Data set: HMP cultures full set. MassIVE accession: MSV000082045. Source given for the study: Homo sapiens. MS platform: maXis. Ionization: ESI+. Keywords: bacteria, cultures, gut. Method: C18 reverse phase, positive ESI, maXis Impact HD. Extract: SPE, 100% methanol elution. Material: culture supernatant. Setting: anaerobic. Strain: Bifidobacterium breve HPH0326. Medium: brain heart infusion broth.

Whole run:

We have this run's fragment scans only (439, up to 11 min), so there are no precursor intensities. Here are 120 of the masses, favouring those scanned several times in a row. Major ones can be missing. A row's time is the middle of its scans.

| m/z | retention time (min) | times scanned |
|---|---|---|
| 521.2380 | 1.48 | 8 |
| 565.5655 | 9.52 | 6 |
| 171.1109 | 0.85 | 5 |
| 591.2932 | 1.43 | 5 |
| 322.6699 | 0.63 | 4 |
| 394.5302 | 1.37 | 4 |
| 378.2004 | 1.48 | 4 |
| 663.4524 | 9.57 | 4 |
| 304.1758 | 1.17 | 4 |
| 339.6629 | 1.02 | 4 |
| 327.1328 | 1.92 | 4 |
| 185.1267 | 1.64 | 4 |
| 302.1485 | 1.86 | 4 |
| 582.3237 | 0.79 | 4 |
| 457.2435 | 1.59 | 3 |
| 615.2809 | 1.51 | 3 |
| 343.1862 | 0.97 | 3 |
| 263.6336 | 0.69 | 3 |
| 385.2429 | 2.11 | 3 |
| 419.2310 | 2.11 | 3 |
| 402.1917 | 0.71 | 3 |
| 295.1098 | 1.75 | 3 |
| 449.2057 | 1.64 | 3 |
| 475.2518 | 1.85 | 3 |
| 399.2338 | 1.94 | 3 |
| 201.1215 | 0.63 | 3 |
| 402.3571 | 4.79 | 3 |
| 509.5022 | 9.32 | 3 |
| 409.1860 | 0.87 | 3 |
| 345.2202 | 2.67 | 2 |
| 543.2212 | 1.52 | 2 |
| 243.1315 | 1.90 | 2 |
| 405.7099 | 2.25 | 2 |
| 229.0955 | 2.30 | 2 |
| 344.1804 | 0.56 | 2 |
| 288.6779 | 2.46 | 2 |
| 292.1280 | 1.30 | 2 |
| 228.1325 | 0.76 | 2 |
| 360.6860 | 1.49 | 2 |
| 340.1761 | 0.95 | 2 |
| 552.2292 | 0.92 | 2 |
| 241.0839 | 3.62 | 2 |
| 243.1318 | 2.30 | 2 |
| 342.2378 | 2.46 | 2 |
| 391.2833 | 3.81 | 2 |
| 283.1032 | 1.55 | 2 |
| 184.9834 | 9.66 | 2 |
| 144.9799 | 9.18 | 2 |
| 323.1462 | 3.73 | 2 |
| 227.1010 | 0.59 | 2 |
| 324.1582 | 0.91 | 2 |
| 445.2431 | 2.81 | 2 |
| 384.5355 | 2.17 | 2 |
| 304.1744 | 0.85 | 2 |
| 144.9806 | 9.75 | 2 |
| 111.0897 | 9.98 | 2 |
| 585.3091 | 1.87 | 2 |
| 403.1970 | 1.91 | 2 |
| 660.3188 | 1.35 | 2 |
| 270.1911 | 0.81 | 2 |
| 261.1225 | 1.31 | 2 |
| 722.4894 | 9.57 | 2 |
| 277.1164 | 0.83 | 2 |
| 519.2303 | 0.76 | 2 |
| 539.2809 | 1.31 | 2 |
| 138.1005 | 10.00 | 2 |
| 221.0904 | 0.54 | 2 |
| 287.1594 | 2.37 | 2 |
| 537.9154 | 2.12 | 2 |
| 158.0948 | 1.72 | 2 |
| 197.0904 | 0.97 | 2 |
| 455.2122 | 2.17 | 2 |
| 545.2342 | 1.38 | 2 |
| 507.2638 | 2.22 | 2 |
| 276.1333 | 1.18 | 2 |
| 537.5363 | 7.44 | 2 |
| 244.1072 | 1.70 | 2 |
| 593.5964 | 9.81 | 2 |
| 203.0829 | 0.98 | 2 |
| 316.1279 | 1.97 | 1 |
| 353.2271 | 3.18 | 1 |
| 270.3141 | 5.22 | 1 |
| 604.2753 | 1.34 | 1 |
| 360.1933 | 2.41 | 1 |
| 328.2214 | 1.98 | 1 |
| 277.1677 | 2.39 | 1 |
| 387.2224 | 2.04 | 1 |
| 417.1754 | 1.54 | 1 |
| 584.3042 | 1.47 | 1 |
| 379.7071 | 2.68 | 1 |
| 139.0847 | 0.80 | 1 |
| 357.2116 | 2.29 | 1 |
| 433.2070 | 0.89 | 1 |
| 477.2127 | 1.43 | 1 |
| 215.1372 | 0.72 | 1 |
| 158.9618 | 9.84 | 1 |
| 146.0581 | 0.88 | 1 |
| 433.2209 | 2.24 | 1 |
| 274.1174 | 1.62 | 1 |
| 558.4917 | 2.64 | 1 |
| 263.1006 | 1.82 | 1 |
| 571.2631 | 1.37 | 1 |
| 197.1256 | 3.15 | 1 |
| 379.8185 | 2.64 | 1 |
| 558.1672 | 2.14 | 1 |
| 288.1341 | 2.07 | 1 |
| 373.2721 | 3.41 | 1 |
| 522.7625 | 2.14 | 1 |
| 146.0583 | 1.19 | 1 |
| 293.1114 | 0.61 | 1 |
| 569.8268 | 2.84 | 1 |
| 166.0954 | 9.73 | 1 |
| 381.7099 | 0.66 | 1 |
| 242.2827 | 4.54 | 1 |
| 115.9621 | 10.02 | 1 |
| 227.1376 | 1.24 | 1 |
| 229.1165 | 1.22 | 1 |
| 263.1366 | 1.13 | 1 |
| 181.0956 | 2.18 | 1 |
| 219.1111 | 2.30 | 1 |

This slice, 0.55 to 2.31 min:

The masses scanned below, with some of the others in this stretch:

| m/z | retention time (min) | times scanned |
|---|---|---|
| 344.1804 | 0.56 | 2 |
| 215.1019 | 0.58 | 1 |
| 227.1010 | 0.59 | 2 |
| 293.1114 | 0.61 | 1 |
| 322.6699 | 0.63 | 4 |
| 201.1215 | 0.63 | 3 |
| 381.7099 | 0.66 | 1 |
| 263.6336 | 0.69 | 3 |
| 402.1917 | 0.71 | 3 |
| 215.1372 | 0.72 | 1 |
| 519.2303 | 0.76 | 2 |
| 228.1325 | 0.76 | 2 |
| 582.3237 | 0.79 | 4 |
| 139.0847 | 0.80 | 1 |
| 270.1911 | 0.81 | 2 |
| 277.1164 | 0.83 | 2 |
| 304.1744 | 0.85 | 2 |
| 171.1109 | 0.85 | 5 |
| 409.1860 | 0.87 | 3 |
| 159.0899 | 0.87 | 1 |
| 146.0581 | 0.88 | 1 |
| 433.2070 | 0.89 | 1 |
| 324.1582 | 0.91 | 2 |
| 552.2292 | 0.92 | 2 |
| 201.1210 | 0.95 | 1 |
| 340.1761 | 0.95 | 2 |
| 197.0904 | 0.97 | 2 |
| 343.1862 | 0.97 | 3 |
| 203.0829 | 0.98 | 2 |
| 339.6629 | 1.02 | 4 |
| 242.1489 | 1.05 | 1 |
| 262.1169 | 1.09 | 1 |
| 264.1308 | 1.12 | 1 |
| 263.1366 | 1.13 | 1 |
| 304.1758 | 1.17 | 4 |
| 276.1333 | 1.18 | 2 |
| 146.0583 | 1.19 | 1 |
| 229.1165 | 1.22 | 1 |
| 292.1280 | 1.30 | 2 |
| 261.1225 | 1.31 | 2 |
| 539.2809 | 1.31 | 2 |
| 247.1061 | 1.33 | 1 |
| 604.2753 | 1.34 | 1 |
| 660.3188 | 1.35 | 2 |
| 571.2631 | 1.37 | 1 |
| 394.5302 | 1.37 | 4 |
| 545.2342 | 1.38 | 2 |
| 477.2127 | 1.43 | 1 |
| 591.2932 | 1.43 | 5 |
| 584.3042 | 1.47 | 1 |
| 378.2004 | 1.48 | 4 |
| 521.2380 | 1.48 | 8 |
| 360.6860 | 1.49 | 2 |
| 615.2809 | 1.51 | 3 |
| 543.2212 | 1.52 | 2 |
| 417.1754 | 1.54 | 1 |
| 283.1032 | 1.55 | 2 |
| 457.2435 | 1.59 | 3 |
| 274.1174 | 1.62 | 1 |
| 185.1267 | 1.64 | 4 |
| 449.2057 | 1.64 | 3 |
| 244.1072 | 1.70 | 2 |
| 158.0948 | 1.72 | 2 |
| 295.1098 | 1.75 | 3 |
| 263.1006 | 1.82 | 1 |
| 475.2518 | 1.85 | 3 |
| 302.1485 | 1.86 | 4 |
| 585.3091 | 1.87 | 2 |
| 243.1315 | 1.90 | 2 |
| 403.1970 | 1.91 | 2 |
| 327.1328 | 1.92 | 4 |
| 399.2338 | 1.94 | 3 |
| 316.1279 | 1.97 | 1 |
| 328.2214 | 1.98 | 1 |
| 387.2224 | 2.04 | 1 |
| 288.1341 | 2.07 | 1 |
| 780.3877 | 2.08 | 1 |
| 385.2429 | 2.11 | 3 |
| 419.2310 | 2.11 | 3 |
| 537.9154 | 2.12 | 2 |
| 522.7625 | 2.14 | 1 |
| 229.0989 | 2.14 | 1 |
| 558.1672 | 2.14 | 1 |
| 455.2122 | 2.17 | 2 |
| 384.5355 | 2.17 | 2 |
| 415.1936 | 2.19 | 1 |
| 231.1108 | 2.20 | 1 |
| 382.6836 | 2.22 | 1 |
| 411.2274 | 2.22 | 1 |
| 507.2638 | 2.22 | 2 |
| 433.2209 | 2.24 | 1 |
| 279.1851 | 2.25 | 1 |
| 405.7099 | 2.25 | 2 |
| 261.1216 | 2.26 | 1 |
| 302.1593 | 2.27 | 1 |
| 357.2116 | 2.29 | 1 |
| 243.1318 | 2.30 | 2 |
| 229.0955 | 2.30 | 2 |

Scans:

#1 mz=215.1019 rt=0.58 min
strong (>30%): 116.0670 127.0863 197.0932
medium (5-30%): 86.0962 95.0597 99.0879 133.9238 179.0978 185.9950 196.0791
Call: Likely formula C9H14N2O4 ([M+H]+, ion C9H15N2O4+).

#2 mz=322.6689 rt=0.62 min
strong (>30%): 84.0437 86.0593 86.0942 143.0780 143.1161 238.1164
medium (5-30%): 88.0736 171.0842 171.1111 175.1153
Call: Small ions: 86.0593 C4H8NO+, 84.0437 C4H6NO+. Possible markers: 84.0437 (glutamate or glutamine fragment).

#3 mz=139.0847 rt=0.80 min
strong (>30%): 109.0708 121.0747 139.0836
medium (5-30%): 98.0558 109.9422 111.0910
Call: Neutral losses: H2O to 121.0747. Small ions: 111.0910 C6H11N2+.

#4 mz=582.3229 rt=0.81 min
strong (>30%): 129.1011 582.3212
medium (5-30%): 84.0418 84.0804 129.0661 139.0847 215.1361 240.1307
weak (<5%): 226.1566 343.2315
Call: Likely formula C26H43N7O8 ([M+H]+, ion C26H44N7O8+). This scan alone may not settle the call. Confidence 0.73.
Structure candidates for C26H43N7O8 [M+H]+, most likely first: 0.15 CC(C)C(NC(=O)C1CCCN1C(=O)C(CCCCN)NC(=O)C(CCC(N)=O)NC(=O)C1CCC(=O)N1)C(=O)O (in silico); 0.85 none of these
Peaks: 84.0804: C5H10N+; 129.0661: C5H9N2O2+; 129.1011: C6H13N2O+; 582.3212: C26H44N7O8+ precursor

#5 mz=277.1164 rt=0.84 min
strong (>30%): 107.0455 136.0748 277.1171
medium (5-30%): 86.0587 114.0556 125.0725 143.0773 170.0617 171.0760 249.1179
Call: Tentatively cyclo(3-Hydroxy-Pro-Tyr), O=C1NC(Cc2ccc(O)cc2)C(=O)N2CC(O)CC12 or a related isomer (C14H16N2O4, [M+H]+). Confidence 0.65. Class: Carboxylic acids and derivatives.
Peaks: 86.0587: C4H8NO+; 107.0455: C2H7N2O3+; 114.0556: C5H8NO2+; 136.0748: C8H10NO+; 171.0760: C7H11N2O3+; 277.1171: C14H17N2O4+ precursor

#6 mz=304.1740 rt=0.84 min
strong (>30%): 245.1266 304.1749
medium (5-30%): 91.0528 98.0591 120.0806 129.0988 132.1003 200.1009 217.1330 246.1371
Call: Tentatively N=C(N)NCCCC1NC(=O)C(Cc2ccccc2)NC1=O or a related isomer (C15H21N5O2, [M+H]+). This scan alone may not settle the call. Confidence 0.59.
Peaks: 91.0528: C7H7+; 98.0591: C5H8NO+; 120.0806: C8H10N+; 217.1330: C13H17N2O+; 245.1266: C14H17N2O2+; 246.1371: C14H18N2O2+•; 304.1749: C15H22N5O2+ precursor

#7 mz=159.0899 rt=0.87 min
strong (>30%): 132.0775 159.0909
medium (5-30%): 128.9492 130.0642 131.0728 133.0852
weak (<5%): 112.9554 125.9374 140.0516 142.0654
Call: Neutral losses: HCN to 132.0775.

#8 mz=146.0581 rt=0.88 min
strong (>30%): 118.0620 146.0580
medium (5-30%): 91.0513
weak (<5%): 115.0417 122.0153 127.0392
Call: Likely formula C7H9NO ([M+Na]+, ion C7H9NNaO+). Confidence 0.76.
Structure candidates for C7H9NO [M+Na]+, most likely first: 0.14 4-(Methylamino)phenol, CNc1ccc(O)cc1; 0.86 none of these
Peaks: 118.0620: C6H9NNa+; 146.0580: C7H9NNaO+ precursor

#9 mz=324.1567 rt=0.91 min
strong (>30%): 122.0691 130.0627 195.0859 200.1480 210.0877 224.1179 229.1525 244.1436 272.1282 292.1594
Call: Best ion formula, uncertain: C20H22NO3+. This scan alone may not settle the call.

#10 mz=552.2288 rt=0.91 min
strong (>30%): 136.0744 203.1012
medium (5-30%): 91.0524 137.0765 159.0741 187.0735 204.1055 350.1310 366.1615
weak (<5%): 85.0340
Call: Tentatively CC(NC(=O)C(N)CC(=O)O)C(=O)NC(Cc1ccc(O)cc1)C(=O)N1CCCC1C(=O)NC(CO)C(=O)O or a related isomer (C24H33N5O10, [M+H]+). Confidence 0.52.
Peaks: 136.0744: C8H10NO+; 203.1012: C8H15N2O4+; 366.1615: C12H24N5O8+

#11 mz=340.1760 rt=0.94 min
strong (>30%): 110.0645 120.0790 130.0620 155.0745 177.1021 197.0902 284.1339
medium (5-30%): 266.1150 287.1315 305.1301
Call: Best ion formula, uncertain: C18H22N5O2+. This scan alone may not settle the call.

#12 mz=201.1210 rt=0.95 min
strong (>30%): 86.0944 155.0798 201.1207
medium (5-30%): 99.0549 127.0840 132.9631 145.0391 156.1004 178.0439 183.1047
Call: Neutral losses: C2H6O to 155.0798. Small ions: 99.0549 C4H7N2O+.

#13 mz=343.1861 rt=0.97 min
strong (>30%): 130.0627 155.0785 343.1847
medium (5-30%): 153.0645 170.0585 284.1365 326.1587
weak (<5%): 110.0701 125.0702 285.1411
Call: Best ion formula, uncertain: C17H23N6O2+. This scan alone may not settle the call. Confidence 0.66.
Structure candidates for C17H22N6O2 [M+H]+, most likely first: 0.11 NC(N)=NCCCC1NC(=O)C(Cc2c[nH]c3ccccc23)NC1=O; 0.89 none of these
Peaks: 110.0701: C5H8N3+; 125.0702: C6H9N2O+; 153.0645: C7H9N2O2+; 155.0785: C5H9N5O+•; 170.0585: C11H8NO+; 326.1587: C17H20N5O2+; 343.1847: C17H23N6O2+ precursor

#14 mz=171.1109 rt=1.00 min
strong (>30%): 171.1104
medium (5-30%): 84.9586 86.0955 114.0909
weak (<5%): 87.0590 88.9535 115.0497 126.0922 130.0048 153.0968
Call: Small ions: 86.0955 C5H12N+. Possible markers: 86.0955 (leucine or isoleucine immonium).

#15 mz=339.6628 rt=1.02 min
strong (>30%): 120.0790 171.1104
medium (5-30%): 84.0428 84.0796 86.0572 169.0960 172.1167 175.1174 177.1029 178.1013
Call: Small ions: 84.0796 C5H10N+.

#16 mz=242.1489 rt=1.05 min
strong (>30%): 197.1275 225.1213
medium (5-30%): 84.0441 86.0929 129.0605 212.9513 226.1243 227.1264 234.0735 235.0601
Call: Likely formula C11H19N3O3 ([M+H]+, ion C11H20N3O3+). This scan alone may not settle the call. Confidence 0.74.
Peaks: 84.0441: C4H6NO+; 197.1275: C10H17N2O2+; 225.1213: C11H17N2O3+

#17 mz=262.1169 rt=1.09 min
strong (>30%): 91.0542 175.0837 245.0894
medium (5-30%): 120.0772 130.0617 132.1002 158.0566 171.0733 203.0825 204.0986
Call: Ion formula C13H16N3O3+; adduct and structure open. This scan alone may not settle the call.

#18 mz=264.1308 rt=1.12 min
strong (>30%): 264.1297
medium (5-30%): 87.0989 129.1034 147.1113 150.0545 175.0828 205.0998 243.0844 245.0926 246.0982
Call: Elutes with scan 16, and the two masses fit one molecule, C11H19N3O3, as [M+H]+ there and [M+Na]+ here. That would make the ion C11H19N3NaO3+.

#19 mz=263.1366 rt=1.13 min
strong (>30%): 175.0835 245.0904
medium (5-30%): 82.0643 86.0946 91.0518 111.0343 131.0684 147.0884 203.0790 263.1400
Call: Best ion formula, uncertain: C14H19N2O3+. This scan alone may not settle the call. Some main peaks are unassigned, so the spectrum may be mixed.

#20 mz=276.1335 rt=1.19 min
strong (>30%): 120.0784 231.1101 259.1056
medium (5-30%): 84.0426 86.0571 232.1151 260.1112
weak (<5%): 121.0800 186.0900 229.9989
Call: Likely formula C14H17N3O3 ([M+H]+, ion C14H18N3O3+). This scan alone may not settle the call. Confidence 0.87.
Peaks: 186.0900: C12H12NO+; 259.1056: C14H15N2O3+

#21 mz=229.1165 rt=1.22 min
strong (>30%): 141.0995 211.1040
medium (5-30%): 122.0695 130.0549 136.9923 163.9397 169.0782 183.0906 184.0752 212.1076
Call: Ion formula C10H17N2O4+; adduct and structure open. This scan alone may not settle the call.

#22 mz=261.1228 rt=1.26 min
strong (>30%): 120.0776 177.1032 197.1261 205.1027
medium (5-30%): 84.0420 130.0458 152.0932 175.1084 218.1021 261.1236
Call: Best ion formula, uncertain: C14H17N2O3+. Some main peaks are unassigned, so the spectrum may be mixed.

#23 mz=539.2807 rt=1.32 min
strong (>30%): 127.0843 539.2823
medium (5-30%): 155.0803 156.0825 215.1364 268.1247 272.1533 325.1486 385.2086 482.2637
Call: Likely formula C24H38N6O8 ([M+H]+, ion C24H39N6O8+). Confidence 0.90. Class: Polypeptides. This scan alone may not settle the call.
Structure candidates for C24H38N6O8 [M+H]+, most likely first: 0.16 CC(C)C(NC(=O)C1CCCN1C(=O)CNC(=O)C1CC(O)CN1C(=O)C1CCCN1C(=O)CN)C(=O)O (in silico); 0.84 none of these
Peaks: 155.0803: C7H11N2O2+; 268.1247: C7H18N5O6+; 325.1486: C14H21N4O5+; 539.2823: C24H39N6O8+ precursor

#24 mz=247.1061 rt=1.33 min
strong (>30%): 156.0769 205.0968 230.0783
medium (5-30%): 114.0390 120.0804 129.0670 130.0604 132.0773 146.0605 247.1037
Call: Ion formula C13H15N2O3+; adduct and structure open. This scan alone may not settle the call.

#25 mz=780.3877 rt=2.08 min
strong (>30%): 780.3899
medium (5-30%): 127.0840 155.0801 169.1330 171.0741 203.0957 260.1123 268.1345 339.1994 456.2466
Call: Likely formula C34H53N9O12 ([M+H]+, ion C34H54N9O12+). This scan alone may not settle the call. Confidence 0.85.
Peaks: 155.0801: C7H11N2O2+; 169.1330: C9H17N2O+; 780.3899: C34H54N9O12+ precursor

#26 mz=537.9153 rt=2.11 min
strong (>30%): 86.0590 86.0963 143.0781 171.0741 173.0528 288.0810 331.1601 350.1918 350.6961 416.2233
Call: Small ions: 86.0963 C5H12N+, 86.0590 C4H8NO+. Possible markers: 86.0963 (leucine or isoleucine immonium).

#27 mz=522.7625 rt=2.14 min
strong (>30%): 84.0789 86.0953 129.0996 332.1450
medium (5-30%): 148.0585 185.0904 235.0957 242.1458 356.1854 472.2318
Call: Small ions: 86.0953 C5H12N+. Possible markers: 86.0953 (leucine or isoleucine immonium).

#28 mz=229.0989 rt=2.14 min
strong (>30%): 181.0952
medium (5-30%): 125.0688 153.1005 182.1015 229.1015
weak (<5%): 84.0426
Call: Likely formula C10H16N2O2S ([M+H]+, ion C10H17N2O2S+). This scan alone may not settle the call. Confidence 0.91.
Structure candidates for C10H16N2O2S [M+H]+, most likely first: 0.20 cyclo(methionylpropyl), CSCCC1NC(=O)C2CCCN2C1=O; 0.80 none of these
Peaks: 181.0952: C9H13N2O2+; 229.1015: C10H17N2O2S+ precursor

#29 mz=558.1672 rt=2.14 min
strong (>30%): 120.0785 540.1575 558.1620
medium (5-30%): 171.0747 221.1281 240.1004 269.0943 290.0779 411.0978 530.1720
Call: Neutral losses: H2O to 540.1575, CO to 530.1720. Candidate ion formulas, none certain: C26H28N3O11+ 0.08.

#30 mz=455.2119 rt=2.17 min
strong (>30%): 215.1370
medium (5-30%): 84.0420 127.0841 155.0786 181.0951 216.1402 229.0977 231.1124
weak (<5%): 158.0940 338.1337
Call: Best ion formula, uncertain: C20H31N4O8+. Confidence 0.89.
Peaks: 215.1370: C10H19N2O3+; 229.0977: C13H13N2O2+; 231.1124: C13H15N2O2+

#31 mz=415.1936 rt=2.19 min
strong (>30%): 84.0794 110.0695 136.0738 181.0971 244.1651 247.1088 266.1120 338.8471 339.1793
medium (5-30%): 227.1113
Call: Small ions: 84.0794 C5H10N+. Possible markers: 84.0794 (lysine or pipecolate immonium).

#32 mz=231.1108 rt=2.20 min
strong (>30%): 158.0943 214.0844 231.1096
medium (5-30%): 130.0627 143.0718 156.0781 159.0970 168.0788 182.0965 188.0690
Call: Ion formula C13H15N2O2+; adduct and structure open. This scan alone may not settle the call. Some main peaks are unassigned, so the spectrum may be mixed.

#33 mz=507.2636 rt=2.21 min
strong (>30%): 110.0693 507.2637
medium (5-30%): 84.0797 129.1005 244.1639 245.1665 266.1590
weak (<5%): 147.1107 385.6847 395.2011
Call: Small ions: 84.0797 C5H10N+. Possible markers: 84.0797 (lysine or pipecolate immonium).

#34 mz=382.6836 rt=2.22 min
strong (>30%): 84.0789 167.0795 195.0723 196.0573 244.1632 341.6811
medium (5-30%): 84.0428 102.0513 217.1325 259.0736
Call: Not annotated.

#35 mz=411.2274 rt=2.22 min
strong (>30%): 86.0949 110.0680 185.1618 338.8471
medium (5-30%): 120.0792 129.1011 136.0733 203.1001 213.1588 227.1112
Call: Small ions: 86.0949 C5H12N+. Possible markers: 86.0949 (leucine or isoleucine immonium).

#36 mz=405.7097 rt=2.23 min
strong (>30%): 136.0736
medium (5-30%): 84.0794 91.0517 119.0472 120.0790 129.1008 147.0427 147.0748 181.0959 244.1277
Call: Small ions: 147.0748 C5H11N2O3+, 84.0794 C5H10N+.

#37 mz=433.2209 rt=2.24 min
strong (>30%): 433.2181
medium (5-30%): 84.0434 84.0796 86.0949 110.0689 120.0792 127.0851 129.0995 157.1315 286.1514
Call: Best ion formula, uncertain: C20H29N6O5+. Confidence 0.58.
Peaks: 84.0434: C4H6NO+; 84.0796: C5H10N+; 120.0792: C8H10N+; 433.2181: C20H29N6O5+ precursor

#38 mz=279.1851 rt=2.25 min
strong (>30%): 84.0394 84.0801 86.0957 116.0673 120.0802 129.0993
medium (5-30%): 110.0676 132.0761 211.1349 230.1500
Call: Best ion formula, uncertain: C19H23N2+. Some main peaks are unassigned, so the spectrum may be mixed.

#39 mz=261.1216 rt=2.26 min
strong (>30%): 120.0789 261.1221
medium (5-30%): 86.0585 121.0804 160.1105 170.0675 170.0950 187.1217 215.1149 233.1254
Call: [M+H]+ of C14H16N2O3; probably cyclo(-L-Phe-D-6-Hyp), O=C1C(Cc2ccccc2)N=C(O)C2(O)CCCN12 or a near isomer. Confidence 0.73. Class: Carboxylic acids and derivatives.
Peaks: 160.1105: C11H14N+; 170.0675: C7H10N2O3+•; 170.0950: C12H12N+; 187.1217: C12H15N2+; 261.1221: C14H17N2O3+ precursor

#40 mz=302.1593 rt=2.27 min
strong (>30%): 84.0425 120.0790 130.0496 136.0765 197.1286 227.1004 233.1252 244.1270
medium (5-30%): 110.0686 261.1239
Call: Small ions: 136.0765 C8H10NO+, 130.0496 C5H8NO3+. Possible markers: 136.0765 (tyrosine immonium).

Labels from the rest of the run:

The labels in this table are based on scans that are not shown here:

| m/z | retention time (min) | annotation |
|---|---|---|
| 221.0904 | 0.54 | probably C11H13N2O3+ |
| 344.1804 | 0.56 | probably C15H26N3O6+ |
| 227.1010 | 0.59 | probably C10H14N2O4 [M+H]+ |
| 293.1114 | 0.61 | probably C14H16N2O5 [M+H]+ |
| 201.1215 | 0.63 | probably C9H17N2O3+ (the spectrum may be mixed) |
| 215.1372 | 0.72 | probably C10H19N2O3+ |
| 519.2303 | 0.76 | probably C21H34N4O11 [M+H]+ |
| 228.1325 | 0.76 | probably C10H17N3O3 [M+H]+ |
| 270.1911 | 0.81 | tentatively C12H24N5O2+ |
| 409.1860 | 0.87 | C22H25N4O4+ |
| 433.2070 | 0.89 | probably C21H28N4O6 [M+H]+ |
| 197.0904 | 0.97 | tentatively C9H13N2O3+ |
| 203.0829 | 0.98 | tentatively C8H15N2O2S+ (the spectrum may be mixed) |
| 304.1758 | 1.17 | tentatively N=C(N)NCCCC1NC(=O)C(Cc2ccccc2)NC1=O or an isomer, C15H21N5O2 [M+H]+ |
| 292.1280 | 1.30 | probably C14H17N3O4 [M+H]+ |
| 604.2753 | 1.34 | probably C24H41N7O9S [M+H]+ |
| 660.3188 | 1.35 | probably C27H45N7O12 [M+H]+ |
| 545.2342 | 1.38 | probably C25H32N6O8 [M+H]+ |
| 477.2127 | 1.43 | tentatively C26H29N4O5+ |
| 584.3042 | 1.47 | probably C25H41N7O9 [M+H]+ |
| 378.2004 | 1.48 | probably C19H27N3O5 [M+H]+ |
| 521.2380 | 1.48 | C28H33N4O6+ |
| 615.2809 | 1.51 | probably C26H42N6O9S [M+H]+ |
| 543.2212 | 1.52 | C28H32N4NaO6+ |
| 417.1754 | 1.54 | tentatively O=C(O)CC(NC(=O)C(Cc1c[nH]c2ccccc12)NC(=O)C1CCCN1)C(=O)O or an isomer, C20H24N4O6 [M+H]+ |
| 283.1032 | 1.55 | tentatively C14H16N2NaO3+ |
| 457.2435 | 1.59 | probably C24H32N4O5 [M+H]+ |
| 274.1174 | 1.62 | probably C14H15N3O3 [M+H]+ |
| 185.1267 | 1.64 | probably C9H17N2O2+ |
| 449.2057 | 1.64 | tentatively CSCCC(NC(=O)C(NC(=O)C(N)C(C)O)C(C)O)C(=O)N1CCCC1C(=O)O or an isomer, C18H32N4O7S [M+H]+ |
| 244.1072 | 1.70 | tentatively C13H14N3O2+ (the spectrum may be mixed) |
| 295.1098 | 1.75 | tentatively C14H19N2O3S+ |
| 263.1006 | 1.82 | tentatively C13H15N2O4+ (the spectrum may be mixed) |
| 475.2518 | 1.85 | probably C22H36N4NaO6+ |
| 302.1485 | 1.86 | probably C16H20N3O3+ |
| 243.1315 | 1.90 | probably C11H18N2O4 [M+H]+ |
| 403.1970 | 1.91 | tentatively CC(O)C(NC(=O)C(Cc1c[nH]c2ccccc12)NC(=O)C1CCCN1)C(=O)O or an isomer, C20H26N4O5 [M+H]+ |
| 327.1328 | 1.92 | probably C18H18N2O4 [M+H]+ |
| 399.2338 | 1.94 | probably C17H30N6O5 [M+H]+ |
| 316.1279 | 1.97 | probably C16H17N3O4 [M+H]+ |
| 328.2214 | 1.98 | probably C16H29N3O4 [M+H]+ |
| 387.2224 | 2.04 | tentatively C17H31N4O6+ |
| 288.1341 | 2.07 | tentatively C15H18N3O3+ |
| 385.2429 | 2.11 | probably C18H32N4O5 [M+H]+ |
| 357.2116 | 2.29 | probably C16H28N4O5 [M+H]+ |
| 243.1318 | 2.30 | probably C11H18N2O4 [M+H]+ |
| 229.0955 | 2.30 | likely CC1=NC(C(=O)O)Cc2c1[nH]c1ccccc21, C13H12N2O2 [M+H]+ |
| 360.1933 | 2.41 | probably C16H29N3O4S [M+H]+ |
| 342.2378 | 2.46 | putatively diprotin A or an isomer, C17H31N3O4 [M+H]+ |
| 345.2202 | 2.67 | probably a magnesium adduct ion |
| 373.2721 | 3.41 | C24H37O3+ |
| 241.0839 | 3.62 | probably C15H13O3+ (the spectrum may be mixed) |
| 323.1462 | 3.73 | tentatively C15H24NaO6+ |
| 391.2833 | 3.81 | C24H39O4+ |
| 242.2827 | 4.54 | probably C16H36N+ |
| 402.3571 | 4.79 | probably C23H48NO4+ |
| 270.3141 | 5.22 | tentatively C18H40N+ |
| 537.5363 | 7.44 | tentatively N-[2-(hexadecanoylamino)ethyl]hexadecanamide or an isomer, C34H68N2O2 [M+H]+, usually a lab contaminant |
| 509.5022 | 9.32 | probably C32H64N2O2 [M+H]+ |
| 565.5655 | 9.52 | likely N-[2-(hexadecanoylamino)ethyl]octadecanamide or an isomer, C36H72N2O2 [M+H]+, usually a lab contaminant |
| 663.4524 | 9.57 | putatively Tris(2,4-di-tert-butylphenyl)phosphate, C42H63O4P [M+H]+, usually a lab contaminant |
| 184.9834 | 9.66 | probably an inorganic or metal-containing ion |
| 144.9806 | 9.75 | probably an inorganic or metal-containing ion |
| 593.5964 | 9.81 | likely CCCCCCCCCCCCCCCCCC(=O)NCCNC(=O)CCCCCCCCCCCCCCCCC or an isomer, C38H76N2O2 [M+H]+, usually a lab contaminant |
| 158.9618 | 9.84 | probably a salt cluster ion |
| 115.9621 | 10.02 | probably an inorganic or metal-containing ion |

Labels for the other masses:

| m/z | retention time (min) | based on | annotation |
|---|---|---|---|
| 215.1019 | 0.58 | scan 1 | probably C9H14N2O4 [M+H]+ |
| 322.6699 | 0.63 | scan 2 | unlabelled |
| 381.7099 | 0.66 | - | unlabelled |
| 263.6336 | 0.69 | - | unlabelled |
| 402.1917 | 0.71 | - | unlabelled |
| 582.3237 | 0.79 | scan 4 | probably C26H43N7O8 [M+H]+ |
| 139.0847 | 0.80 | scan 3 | unlabelled |
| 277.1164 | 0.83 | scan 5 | tentatively cyclo(3-Hydroxy-Pro-Tyr) or an isomer, C14H16N2O4 [M+H]+ |
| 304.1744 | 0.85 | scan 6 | tentatively N=C(N)NCCCC1NC(=O)C(Cc2ccccc2)NC1=O or an isomer, C15H21N5O2 [M+H]+ |
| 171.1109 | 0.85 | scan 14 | unlabelled |
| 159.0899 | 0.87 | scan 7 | unlabelled |
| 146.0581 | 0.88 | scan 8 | probably C7H9NO [M+Na]+ |
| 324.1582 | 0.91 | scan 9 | tentatively C20H22NO3+ |
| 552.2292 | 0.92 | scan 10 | tentatively CC(NC(=O)C(N)CC(=O)O)C(=O)NC(Cc1ccc(O)cc1)C(=O)N1CCCC1C(=O)NC(CO)C(=O)O or an isomer, C24H33N5O10 [M+H]+ |
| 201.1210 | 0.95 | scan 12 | unlabelled |
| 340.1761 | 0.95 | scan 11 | tentatively C18H22N5O2+ |
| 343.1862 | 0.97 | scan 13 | tentatively C17H23N6O2+ |
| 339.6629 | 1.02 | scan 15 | unlabelled |
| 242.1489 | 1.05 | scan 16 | probably C11H19N3O3 [M+H]+ |
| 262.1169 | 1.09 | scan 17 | probably C13H16N3O3+ |
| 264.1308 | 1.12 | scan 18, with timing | probably [M+Na]+ of the molecule that gives 242.1489 (C11H19N3O3) |
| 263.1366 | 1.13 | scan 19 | tentatively C14H19N2O3+ (the spectrum may be mixed) |
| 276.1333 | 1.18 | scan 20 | probably C14H17N3O3 [M+H]+ |
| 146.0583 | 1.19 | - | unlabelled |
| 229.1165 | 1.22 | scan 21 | probably C10H17N2O4+ |
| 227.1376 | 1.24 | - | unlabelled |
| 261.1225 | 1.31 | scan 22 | tentatively C14H17N2O3+ (the spectrum may be mixed) |
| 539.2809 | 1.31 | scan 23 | probably C24H38N6O8 [M+H]+ |
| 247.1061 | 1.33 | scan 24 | probably C13H15N2O3+ |
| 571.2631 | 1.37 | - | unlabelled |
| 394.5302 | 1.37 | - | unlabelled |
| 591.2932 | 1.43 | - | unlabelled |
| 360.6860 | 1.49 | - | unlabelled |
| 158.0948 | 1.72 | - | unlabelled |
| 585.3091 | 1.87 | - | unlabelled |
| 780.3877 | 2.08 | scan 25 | probably C34H53N9O12 [M+H]+ |
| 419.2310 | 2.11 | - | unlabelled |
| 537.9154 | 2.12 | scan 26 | unlabelled |
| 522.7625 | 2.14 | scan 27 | unlabelled |
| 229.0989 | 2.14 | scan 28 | probably C10H16N2O2S [M+H]+ |
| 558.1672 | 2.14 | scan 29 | unlabelled |
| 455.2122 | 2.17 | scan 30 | tentatively C20H31N4O8+ |
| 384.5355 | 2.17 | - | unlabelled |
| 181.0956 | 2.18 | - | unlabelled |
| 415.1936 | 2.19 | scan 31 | unlabelled |
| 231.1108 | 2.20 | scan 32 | probably C13H15N2O2+ (the spectrum may be mixed) |
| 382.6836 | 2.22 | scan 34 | unlabelled |
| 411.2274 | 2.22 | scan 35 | unlabelled |
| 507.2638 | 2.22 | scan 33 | unlabelled |
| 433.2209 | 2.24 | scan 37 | tentatively C20H29N6O5+ |
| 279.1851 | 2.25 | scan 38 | tentatively C19H23N2+ (the spectrum may be mixed) |
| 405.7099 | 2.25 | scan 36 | unlabelled |
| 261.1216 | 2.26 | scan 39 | likely cyclo(-L-Phe-D-6-Hyp) or an isomer, C14H16N2O3 [M+H]+ |
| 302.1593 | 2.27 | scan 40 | unlabelled |
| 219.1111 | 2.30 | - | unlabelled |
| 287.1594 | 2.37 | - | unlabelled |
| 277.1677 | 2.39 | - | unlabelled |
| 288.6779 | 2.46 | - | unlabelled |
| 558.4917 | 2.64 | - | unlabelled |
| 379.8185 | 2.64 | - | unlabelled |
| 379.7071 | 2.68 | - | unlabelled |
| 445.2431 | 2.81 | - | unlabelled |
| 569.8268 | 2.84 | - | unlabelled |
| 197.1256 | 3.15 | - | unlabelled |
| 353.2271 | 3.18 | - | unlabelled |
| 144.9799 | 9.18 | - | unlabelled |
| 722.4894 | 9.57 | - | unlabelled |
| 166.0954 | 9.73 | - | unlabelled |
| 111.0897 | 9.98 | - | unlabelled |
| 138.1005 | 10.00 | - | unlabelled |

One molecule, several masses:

- At 1.05 min, 2 masses probably come from one molecule, C11H19N3O3: 242.1489 [M+H]+ and 264.1308 [M+Na]+.